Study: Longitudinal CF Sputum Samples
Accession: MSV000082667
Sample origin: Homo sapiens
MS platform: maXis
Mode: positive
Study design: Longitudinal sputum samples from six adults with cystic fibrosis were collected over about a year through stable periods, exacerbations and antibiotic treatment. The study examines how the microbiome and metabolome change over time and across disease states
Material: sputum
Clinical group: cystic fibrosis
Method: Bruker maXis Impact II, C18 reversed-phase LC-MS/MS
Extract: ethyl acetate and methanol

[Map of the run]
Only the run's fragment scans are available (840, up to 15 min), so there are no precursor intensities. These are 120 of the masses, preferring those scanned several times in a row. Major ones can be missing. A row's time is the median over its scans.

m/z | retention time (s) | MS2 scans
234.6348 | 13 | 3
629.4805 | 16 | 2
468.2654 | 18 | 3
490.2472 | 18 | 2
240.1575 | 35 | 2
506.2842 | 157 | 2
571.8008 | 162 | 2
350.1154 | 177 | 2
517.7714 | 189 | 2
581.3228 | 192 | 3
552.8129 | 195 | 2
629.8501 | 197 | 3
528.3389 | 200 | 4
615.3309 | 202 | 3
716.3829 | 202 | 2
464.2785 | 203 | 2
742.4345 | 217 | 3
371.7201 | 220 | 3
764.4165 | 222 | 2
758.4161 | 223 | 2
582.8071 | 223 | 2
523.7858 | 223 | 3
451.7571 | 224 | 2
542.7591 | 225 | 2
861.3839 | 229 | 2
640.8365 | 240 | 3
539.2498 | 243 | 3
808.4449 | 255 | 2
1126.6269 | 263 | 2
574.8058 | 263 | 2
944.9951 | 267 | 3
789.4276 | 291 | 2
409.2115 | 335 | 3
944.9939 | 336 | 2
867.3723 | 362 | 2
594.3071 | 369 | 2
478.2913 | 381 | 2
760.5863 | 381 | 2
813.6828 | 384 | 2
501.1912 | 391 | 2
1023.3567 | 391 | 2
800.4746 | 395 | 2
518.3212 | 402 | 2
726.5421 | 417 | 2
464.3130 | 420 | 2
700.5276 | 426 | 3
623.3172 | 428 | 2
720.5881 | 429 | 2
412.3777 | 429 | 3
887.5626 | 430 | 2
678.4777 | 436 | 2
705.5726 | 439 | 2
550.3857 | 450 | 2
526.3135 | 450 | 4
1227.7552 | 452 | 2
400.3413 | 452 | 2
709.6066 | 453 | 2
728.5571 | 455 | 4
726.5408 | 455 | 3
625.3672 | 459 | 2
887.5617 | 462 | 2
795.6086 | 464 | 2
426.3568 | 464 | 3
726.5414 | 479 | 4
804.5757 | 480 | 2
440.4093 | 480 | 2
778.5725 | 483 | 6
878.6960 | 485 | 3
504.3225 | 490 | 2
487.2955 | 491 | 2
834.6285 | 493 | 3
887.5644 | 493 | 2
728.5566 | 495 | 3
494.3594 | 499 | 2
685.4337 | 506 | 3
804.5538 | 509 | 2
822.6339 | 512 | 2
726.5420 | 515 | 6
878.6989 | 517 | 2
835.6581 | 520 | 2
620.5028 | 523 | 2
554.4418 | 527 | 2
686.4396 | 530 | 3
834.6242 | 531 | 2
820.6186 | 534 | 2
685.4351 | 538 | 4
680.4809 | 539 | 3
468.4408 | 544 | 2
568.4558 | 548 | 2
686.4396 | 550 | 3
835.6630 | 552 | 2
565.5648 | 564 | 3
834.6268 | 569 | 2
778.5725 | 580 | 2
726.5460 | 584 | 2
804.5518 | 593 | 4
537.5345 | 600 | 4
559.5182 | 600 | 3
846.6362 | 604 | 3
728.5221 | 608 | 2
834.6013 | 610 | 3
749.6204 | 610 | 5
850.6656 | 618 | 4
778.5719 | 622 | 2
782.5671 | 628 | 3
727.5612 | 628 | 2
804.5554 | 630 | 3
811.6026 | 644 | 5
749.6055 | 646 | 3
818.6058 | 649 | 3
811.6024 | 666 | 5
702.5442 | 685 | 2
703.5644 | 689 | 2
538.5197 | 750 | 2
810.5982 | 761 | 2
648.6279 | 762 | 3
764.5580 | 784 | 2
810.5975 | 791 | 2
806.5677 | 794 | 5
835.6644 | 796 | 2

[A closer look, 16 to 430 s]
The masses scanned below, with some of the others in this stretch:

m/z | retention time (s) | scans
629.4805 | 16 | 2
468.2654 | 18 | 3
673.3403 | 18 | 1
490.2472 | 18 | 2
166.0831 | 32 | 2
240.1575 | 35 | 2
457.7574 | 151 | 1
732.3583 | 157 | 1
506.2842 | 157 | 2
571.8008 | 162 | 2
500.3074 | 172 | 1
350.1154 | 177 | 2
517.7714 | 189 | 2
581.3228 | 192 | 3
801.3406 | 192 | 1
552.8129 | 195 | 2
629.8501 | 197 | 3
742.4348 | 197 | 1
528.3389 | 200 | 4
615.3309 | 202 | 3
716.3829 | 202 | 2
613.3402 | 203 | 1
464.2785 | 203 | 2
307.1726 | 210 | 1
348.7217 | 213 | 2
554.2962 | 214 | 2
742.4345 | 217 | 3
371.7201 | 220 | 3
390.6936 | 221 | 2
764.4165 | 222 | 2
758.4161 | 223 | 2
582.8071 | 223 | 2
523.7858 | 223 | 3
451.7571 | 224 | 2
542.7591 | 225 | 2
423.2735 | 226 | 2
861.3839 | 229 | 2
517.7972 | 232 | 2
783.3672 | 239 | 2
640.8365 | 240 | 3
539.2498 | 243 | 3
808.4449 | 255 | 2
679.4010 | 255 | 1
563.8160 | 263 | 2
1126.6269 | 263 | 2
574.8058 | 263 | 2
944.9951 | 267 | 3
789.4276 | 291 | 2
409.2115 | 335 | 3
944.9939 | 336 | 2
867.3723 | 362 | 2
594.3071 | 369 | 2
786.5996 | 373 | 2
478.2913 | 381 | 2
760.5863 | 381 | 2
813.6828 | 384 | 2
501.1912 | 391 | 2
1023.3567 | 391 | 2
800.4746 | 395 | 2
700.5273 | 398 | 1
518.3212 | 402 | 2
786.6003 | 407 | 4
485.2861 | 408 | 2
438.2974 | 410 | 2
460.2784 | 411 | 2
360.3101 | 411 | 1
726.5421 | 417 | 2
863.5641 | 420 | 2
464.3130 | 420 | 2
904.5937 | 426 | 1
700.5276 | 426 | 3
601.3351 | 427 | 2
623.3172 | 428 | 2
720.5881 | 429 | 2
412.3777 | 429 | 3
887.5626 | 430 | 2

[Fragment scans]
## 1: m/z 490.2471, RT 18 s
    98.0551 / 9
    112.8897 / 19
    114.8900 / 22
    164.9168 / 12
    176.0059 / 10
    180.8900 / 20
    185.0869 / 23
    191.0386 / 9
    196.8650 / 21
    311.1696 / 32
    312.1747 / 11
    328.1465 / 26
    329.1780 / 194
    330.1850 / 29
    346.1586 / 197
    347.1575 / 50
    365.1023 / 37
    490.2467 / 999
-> [M+Na]+ of C18H37N5O9, probably Tobramycin, NCC1OC(OC2C(N)CC(N)C(OC3OC(CO)C(O)C(N)C3O)C2O)C(N)CC1O. (p = 0.86). Likely class: Organooxygen compounds.
Possible structures for C18H37N5O9 [M+Na]+ (probability):
  Tobramycin, NCC1OC(OC2C(N)CC(N)C(OC3OC(CO)C(O)C(N)C3O)C2O)C(N)CC1O (86%)
  not listed (14%)

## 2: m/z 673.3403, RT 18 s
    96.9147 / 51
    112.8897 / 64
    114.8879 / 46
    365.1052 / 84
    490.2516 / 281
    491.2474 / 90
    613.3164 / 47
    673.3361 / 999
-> Precursor loses C2H4O2 to 613.3164. Candidate ion formulas, none certain: C33H53O14+, score 0.14. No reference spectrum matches.

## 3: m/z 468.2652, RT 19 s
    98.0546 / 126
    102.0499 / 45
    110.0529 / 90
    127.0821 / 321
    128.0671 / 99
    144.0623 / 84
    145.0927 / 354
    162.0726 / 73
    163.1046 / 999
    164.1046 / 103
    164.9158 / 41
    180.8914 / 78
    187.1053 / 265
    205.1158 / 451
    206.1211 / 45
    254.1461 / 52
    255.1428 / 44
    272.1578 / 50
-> Appears at about the same time as scan 1, and together they fit one molecule, C18H37N5O9, as [M+Na]+ there and [M+H]+ here. [M+H]+ of C18H37N5O9, probably Tobramycin, NCC1OC(OC2C(N)CC(N)C(OC3OC(CO)C(O)C(N)C3O)C2O)C(N)CC1O. (p = 0.83). Likely class: Organooxygen compounds. Another ion of the same compound would help confirm this.
Assigned peaks:
  254.1461 C7H20N5O5+

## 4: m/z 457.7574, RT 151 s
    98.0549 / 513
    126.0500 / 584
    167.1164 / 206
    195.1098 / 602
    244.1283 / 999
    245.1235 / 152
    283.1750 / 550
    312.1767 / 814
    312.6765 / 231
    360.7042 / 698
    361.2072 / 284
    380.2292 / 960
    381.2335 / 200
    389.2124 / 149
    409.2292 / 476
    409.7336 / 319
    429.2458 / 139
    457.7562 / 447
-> No confident formula. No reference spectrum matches.

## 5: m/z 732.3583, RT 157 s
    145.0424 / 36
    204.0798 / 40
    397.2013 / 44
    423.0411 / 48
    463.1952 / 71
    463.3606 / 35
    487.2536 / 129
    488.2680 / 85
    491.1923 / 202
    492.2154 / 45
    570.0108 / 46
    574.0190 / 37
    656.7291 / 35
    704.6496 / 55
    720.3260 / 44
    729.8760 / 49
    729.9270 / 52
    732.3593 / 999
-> Candidate ion formulas, none certain: C38H54NO13+, score 0.12. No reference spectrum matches.

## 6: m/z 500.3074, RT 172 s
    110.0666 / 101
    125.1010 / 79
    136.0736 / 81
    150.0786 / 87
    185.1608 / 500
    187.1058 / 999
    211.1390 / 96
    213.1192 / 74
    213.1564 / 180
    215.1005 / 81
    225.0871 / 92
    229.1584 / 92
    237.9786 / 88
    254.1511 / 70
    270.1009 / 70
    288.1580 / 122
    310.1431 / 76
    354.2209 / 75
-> Ion C23H42N5O7+, likely [M+H]+ of C23H41N5O7; structure open. A better scan would help confirm this. (p = 0.76).
Assigned peaks:
  354.2209 C14H32N3O7+
  270.1009 C18H12N3+
  229.1584 C16H21O+
  225.0871 C10H13N2O4+
  213.1192 C5H17N4O5+
  211.1390 C6H19N4O4+

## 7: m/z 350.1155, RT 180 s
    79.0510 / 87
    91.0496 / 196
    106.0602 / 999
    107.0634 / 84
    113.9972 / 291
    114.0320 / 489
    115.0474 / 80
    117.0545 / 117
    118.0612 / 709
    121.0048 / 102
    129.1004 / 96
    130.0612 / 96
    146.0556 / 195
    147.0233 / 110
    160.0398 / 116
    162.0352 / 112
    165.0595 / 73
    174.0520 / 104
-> Tentative: Ampicillin (C16H19N3O4S, [M+H]+), CC1(C)SC2C(NC(=O)C(N)c3ccccc3)C(=O)N2C1C(=O)O, or a close isomer. Class: Lactams.
Assigned peaks:
  174.0520 C5H8N3O4+
  160.0398 C9H6NO2+
  146.0556 C4H8N3O3+
  130.0612 C4H8N3O2+
  121.0048 C2H5N2O2S+
  118.0612 C3H8N3O2+
  117.0545 C5H9O3+
  91.0496 C2H7N2O2+

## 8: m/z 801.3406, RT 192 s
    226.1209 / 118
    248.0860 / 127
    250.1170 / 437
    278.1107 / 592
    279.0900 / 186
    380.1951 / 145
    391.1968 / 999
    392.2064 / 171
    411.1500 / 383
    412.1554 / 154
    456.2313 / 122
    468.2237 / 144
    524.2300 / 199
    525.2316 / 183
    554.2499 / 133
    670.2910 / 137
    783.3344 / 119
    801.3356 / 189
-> Ion C36H49N8O13+, likely [M+H]+ of C36H48N8O13; structure open. A better scan would help confirm this. (p = 0.84).
Assigned peaks:
  801.3356 C36H49N8O13+ precursor
  783.3344 C36H47N8O12+ (loss of H2O)
  250.1170 C12H16N3O3+
  248.0860 C8H14N3O6+
  226.1209 C15H16NO+

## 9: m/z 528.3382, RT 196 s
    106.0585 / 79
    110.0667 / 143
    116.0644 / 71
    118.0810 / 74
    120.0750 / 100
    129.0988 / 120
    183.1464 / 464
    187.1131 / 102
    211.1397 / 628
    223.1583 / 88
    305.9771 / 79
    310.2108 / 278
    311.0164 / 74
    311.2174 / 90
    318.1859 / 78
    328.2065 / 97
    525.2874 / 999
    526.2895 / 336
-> The ion is C25H46N5O7+. A better scan would help confirm this.

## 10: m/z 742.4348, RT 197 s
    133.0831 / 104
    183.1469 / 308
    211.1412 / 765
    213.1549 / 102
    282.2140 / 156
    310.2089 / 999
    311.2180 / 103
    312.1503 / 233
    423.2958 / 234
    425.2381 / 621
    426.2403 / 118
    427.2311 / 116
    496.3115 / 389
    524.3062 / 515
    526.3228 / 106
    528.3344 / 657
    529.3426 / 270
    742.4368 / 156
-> Ion C34H60N7O11+, likely [M+H]+ of C34H59N7O11; structure open. (p = 0.92).
Assigned peaks:
  742.4368 C34H60N7O11+ precursor
  282.2140 C10H28N5O4+
  211.1412 C6H19N4O4+

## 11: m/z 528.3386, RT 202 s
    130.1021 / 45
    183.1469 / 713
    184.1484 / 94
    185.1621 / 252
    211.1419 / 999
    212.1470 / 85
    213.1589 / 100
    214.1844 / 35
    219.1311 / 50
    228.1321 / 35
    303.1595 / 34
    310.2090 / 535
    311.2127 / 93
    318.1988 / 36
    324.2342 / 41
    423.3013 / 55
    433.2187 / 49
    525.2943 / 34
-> Ion C25H46N5O7+, likely [M+H]+ of C25H45N5O7; structure open. (p = 0.92). Likely class: Polypeptides.
Assigned peaks:
  213.1589 C11H21N2O2+

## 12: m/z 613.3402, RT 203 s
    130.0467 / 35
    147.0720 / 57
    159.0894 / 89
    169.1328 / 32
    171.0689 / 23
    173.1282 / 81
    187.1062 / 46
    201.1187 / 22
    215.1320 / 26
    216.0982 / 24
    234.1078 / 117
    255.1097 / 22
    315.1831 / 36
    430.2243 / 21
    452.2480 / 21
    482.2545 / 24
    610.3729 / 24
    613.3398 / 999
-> Best ion formula, uncertain: C26H54NaO14+. Another ion of the same compound would help confirm this.

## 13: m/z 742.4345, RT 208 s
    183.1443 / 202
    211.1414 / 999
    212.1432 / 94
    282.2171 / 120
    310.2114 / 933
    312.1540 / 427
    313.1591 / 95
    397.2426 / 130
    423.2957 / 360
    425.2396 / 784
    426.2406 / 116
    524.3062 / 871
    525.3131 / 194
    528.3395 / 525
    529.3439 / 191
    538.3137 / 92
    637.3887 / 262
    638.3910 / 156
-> Ion C34H60N7O11+, likely [M+H]+ of C34H59N7O11; structure open. (p = 0.94).
Assigned peaks:
  637.3887 C31H53N6O8+
  310.2114 C16H28N3O3+
  282.2171 C15H28N3O2+

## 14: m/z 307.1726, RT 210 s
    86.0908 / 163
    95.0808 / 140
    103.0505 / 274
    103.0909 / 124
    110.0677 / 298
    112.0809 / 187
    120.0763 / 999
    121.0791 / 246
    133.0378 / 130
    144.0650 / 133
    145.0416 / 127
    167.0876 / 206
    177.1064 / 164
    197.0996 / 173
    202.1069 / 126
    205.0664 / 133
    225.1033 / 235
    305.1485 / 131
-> Small ions: 144.0650 C6H10NO3+. No confident formula. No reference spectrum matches.

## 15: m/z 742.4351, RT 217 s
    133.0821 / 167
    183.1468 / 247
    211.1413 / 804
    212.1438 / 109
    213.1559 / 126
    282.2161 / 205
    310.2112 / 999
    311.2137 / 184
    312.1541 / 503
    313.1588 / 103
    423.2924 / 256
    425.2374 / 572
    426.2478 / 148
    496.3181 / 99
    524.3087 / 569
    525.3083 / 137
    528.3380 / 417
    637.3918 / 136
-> Ion C34H60N7O11+, likely [M+H]+ of C34H59N7O11; structure open. (p = 0.95).
Assigned peaks:
  637.3918 C31H53N6O8+
  310.2112 C16H28N3O3+
  282.2161 C15H28N3O2+
  211.1413 C6H19N4O4+

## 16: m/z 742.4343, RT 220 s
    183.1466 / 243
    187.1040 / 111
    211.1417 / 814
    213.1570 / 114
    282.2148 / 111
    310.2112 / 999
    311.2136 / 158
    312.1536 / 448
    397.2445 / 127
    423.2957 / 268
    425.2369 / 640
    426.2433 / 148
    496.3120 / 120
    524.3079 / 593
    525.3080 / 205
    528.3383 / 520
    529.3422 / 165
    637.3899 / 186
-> Ion C34H60N7O11+, likely [M+H]+ of C34H59N7O11; structure open. (p = 0.96).
Assigned peaks:
  637.3899 C31H53N6O8+
  310.2112 C16H28N3O3+

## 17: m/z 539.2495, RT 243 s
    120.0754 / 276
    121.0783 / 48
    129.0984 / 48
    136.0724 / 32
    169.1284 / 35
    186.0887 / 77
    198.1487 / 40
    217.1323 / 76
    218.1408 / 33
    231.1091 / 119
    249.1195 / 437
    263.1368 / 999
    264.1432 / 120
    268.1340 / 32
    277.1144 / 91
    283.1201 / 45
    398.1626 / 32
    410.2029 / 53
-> Ion C28H35N4O7+, likely [M+H]+ of C28H34N4O7; structure open. (p = 0.94).
Possible structures for C28H34N4O7 [M+H]+ (probability):
  NC(CCC(=O)O)C(=O)NC(Cc1ccccc1)C(=O)N1CCCC1C(=O)NC(Cc1ccccc1)C(=O)O (in silico) (19%)
  NC(CCC(=O)NC(Cc1ccccc1)C(=O)N1CCCC1C(=O)NC(Cc1ccccc1)C(=O)O)C(=O)O (in silico) (3%)
  not listed (78%)
Assigned peaks:
  277.1144 C9H17N4O6+
  264.1432 C11H22NO6+
  263.1368 C14H19N2O3+
  249.1195 C8H17N4O5+
  231.1091 C8H15N4O4+
  217.1323 C13H17N2O+
  120.0754 C3H10N3O2+

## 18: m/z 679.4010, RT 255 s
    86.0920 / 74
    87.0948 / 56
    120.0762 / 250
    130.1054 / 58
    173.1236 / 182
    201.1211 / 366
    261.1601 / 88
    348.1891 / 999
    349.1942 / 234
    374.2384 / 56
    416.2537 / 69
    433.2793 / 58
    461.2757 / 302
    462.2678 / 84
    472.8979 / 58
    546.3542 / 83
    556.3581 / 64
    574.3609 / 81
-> Best ion formula, uncertain: C33H55N6O9+. (p = 0.82).
Possible structures for C33H54N6O9 [M+H]+ (probability):
  CC(C)CC(NC(=O)C(N)CO)C(=O)NC(Cc1ccccc1)C(=O)NC(CC(C)C)C(=O)NC(CC(C)C)C(=O)NC(CO)C(=O)O (in silico) (11%)
  CCC(C)C(N)C(=O)NC(CO)C(=O)NC(Cc1ccccc1)C(=O)NC(CC(C)C)C(=O)NC(C(=O)NC(C(=O)O)C(C)C)C(C)O (in silico) (4%)
  CCC(C)C(N)C(=O)NC(CC(C)C)C(=O)NC(Cc1ccccc1)C(=O)NC(CO)C(=O)NC(CC(C)C)C(=O)NC(CO)C(=O)O (in silico) (3%)
  not listed (82%)
Assigned peaks:
  574.3609 C30H48N5O6+
  556.3581 C28H50N3O8+
  546.3542 C30H48N3O6+
  416.2537 C23H34N3O4+
  374.2384 C16H32N5O5+
  261.1601 C15H21N2O2+
  120.0762 C3H10N3O2+

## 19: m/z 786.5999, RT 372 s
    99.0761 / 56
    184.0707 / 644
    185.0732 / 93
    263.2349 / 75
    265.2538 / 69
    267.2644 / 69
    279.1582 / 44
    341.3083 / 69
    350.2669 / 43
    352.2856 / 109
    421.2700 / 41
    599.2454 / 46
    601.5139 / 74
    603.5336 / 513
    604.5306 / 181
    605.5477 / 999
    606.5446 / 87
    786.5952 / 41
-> phosphatidylcholine; PC 36:2; C44H84NO8P; [M+H]+.
Assigned peaks:
  786.5952 C44H85NO8P+ precursor
  606.5446 C38H72NO4+
  605.5477 C39H73O4+
  604.5306 C38H70NO4+
  603.5336 C39H71O4+
  601.5139 C39H69O4+
  352.2856 C21H38NO3+
  350.2669 C21H36NO3+
  279.1582 C16H23O4+
  265.2538 C18H33O+
  263.2349 C18H31O+

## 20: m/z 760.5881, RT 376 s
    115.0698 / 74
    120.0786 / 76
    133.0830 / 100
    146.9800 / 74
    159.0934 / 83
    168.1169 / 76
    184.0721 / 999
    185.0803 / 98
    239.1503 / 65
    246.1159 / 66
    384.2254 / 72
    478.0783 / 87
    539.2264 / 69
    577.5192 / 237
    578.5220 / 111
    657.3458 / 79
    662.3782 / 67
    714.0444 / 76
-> Lipid PC 34:1 (C42H82NO8P, [M+H]+); chains and positions are not fixed. (p = 0.97).
Assigned peaks:
  577.5192 C37H69O4+
  185.0803 C9H13O4+

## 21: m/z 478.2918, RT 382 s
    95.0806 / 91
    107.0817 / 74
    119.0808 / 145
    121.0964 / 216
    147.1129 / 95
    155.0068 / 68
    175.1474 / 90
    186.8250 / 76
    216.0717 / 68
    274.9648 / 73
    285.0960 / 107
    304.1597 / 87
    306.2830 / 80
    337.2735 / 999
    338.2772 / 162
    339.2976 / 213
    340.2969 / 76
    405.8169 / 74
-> Lipid: LPE 18:2 (C23H44NO7P, [M+H]+).
Assigned peaks:
  337.2735 C21H37O3+
  175.1474 C13H19+

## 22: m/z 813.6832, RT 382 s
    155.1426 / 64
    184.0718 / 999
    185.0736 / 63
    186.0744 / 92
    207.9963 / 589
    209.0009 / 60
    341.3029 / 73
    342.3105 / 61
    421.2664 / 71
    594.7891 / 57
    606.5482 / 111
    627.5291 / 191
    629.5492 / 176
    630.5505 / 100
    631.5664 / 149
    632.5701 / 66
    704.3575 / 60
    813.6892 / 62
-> Level 3: SM 42:2;O2 | C47H93N2O6P | [M+H]+.
Assigned peaks:
  813.6892 C47H94N2O6P+ precursor
  341.3029 C21H41O3+
  155.1426 C10H19O+

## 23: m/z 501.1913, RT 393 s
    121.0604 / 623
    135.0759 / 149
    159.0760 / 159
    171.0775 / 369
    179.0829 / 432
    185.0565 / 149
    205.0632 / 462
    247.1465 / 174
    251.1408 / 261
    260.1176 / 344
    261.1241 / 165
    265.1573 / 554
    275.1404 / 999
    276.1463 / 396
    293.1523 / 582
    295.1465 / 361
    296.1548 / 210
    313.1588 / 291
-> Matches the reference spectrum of Fluticasone propionate. Formula C25H31F3O5S, ion [M+H]+, structure CCC(=O)OC1(C(=O)SCF)C(C)CC2C3CC(F)C4=CC(=O)C=CC4(C)C3(F)C(O)CC21C. Class: Steroids and steroid derivatives.
Assigned peaks:
  275.1404 C20H19O+
  251.1408 C18H19O+
  205.0632 C15H9O+
  185.0565 C10H8F3+

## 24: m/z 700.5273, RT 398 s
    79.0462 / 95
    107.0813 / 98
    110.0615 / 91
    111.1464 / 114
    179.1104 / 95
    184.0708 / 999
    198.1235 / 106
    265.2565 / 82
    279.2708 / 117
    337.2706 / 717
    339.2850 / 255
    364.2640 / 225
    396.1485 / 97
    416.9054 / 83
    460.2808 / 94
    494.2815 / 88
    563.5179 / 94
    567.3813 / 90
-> Best ion formula, uncertain: C39H75NO7P+. (p = 0.61). Likely class: Glycerophospholipids.
Assigned peaks:
  460.2808 C23H43NO6P+
  364.2640 C25H34NO+
  337.2706 C21H37O3+
  198.1235 C7H21NO3P+

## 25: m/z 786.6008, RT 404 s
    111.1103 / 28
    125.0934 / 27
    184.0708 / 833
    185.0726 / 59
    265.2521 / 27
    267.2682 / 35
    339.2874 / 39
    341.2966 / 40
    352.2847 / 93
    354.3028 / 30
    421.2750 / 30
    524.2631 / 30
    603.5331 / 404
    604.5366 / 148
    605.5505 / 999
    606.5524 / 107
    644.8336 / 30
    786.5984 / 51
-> PC 36:2, C44H84NO8P, [M+H]+; phosphatidylcholine by its class-specific fragments. Sum composition; the individual chains are not resolved.
Assigned peaks:
  786.5984 C44H85NO8P+ precursor
  605.5505 C39H73O4+
  603.5331 C39H71O4+
  352.2847 C21H38NO3+

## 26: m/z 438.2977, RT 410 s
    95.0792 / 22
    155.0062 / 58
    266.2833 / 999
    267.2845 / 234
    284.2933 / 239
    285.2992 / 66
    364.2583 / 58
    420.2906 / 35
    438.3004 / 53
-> Ion C21H45NO6P+, likely [M+H]+ of C21H44NO6P; structure open. (p = 0.97). Likely class: Glycerophospholipids.
Assigned peaks:
  438.3004 C21H45NO6P+ precursor
  364.2583 C18H39NO4P+ (loss of C3H6O2)
  284.2933 C18H38NO+
  266.2833 C18H36N+

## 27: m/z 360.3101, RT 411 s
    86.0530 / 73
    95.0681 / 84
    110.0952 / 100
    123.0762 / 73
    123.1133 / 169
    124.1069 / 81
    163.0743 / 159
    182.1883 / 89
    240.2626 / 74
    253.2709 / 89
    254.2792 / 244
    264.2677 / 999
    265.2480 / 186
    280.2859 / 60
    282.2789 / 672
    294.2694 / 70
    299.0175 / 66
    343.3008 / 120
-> A weak lead: Cer 20:0;O3, C20H41NO4, [M+H]+. (p = 0.58).
Assigned peaks:
  282.2789 C18H36NO+ (loss of C2H6O3)
  264.2677 C18H34N+
  182.1883 C12H24N+
  110.0952 C7H12N+

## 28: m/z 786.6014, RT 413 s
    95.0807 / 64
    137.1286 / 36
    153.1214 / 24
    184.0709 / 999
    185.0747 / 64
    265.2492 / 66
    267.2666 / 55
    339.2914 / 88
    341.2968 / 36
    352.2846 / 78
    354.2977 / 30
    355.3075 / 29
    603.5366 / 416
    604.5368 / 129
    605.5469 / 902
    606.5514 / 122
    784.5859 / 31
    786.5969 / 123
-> [M+H]+ of PC 36:2, C44H84NO8P (rule-based lipid annotation). Sum composition; the individual chains are not resolved.
Assigned peaks:
  786.5969 C44H85NO8P+ precursor
  605.5469 C39H73O4+
  604.5368 C35H75NO4P+
  603.5366 C39H71O4+
  352.2846 C21H38NO3+
  267.2666 C18H35O+

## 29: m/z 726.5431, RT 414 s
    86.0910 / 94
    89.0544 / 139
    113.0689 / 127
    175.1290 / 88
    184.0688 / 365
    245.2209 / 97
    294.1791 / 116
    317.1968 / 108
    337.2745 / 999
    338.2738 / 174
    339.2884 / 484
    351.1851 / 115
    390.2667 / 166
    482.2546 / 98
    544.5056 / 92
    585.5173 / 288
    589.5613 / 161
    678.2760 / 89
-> The ion is C41H77NO7P+. (p = 0.94). Likely class: Glycerophospholipids.
Assigned peaks:
  544.5056 C36H66NO2+
  339.2884 C21H39O3+
  337.2745 C21H37O3+

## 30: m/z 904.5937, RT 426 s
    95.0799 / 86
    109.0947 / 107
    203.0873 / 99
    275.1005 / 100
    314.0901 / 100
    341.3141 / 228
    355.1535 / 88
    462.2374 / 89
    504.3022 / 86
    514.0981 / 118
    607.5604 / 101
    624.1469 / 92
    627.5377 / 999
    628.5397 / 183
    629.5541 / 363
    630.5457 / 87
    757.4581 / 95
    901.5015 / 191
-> Lipid: PI 38:4 (C47H83O13P, [M+NH4]+).
Assigned peaks:
  630.5457 C40H72NO4+
  629.5541 C41H73O4+
  627.5377 C41H71O4+

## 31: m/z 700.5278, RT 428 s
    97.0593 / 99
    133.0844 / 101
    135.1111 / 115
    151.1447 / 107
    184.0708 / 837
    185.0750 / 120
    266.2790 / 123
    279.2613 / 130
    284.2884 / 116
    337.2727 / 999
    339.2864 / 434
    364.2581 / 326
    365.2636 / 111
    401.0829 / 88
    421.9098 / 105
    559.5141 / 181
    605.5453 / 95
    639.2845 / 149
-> The ion is C39H75NO7P+. (p = 0.93). Likely class: Glycerophospholipids.
Assigned peaks:
  605.5453 C39H73O4+ (loss of H2NO3P)
  364.2581 C18H39NO4P+
  339.2864 C21H39O3+
  337.2727 C21H37O3+

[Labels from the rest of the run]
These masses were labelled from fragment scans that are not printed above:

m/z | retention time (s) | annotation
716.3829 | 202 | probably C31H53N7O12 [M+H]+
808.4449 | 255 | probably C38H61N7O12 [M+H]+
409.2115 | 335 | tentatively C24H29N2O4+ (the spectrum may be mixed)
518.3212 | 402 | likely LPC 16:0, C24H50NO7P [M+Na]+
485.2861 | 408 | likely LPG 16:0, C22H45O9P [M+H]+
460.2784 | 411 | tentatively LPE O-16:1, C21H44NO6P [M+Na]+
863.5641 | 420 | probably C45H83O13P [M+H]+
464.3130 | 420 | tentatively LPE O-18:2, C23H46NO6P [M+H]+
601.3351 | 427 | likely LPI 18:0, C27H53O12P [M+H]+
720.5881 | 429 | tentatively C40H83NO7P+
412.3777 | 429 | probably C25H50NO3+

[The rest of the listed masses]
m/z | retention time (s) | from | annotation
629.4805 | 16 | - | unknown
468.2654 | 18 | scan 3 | likely Tobramycin, C18H37N5O9 [M+H]+
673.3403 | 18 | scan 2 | unknown
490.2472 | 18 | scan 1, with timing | probably [M+Na]+ of the molecule that gives 468.2654 (likely Tobramycin)
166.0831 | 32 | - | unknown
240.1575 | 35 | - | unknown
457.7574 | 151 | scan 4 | unknown
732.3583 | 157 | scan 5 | unknown
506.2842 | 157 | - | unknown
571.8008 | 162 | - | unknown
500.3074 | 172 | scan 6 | probably C23H41N5O7 [M+H]+
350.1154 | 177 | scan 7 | tentatively Ampicillin or an isomer, C16H19N3O4S [M+H]+
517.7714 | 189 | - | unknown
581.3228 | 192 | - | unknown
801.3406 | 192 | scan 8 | probably C36H48N8O13 [M+H]+
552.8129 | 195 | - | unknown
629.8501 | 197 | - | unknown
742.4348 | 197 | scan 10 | probably C34H59N7O11 [M+H]+
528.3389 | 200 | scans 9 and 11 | probably C25H45N5O7 [M+H]+
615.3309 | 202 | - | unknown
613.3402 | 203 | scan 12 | tentatively C26H54NaO14+
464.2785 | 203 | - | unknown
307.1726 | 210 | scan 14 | unknown
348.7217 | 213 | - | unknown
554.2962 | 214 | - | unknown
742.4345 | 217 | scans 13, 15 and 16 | probably C34H59N7O11 [M+H]+
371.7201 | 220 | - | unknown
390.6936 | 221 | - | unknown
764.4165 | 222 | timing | probably [M+Na]+ of the molecule that gives 742.4345 (C34H59N7O11)
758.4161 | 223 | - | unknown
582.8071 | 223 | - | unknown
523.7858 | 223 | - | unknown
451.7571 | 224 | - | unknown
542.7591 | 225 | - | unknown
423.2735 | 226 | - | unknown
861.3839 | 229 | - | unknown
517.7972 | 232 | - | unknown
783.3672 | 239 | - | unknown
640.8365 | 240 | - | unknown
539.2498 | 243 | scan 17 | probably C28H34N4O7 [M+H]+
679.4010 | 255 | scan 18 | tentatively C33H55N6O9+
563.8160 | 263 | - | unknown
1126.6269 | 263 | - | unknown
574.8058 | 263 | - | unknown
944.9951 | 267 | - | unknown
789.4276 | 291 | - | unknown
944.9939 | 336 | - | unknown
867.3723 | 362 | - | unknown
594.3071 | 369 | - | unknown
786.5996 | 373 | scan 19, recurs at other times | PC 36:2, C44H84NO8P [M+H]+ (perhaps background, or a peak's tail)
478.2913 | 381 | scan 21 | LPE 18:2, C23H44NO7P [M+H]+
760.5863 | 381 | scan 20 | PC 34:1, C42H82NO8P [M+H]+
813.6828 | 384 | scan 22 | SM 42:2;O2, C47H93N2O6P [M+H]+
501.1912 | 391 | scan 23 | putatively Fluticasone propionate, C25H31F3O5S [M+H]+
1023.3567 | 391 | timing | probably [2M+Na]+ of the molecule that gives 501.1912 (putatively Fluticasone propionate)
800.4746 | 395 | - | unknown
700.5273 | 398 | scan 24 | tentatively C39H75NO7P+
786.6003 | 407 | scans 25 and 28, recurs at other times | PC 36:2, C44H84NO8P [M+H]+ (perhaps background, or a peak's tail)
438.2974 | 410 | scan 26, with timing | probably [M+H]+ of the molecule that gives 460.2784 (tentatively LPE O-16:1)
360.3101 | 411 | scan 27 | tentatively Cer 20:0;O3, C20H41NO4 [M+H]+
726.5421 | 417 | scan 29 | C41H77NO7P+
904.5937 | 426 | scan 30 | PI 38:4, C47H83O13P [M+NH4]+
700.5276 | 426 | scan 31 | C39H75NO7P+
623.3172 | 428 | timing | probably [M+Na]+ of the molecule that gives 601.3351 (likely LPI 18:0)
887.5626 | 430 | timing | probably [M+H]+ of the molecule that gives 904.5937 (PI 38:4)

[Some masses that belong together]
- At 18 s, 2 masses probably come from one molecule, likely Tobramycin (C18H37N5O9): 468.2654 [M+H]+ and 490.2472 [M+Na]+.
- At 217 s, 2 masses probably come from one molecule, C34H59N7O11: 742.4345 [M+H]+ and 764.4165 [M+Na]+.
- At 391 s, 2 masses probably come from one molecule, putatively Fluticasone propionate (C25H31F3O5S): 501.1912 [M+H]+ and 1023.3567 [2M+Na]+.
- At 411 s, 2 masses probably come from one molecule, tentatively LPE O-16:1 (C21H44NO6P): 460.2784 [M+Na]+ and 438.2974 [M+H]+.
- At 426 s, 2 masses probably come from one molecule, PI 38:4 (C47H83O13P): 904.5937 [M+NH4]+ and 887.5626 [M+H]+.
- At 427 s, 2 masses probably come from one molecule, likely LPI 18:0 (C27H53O12P): 601.3351 [M+H]+ and 623.3172 [M+Na]+.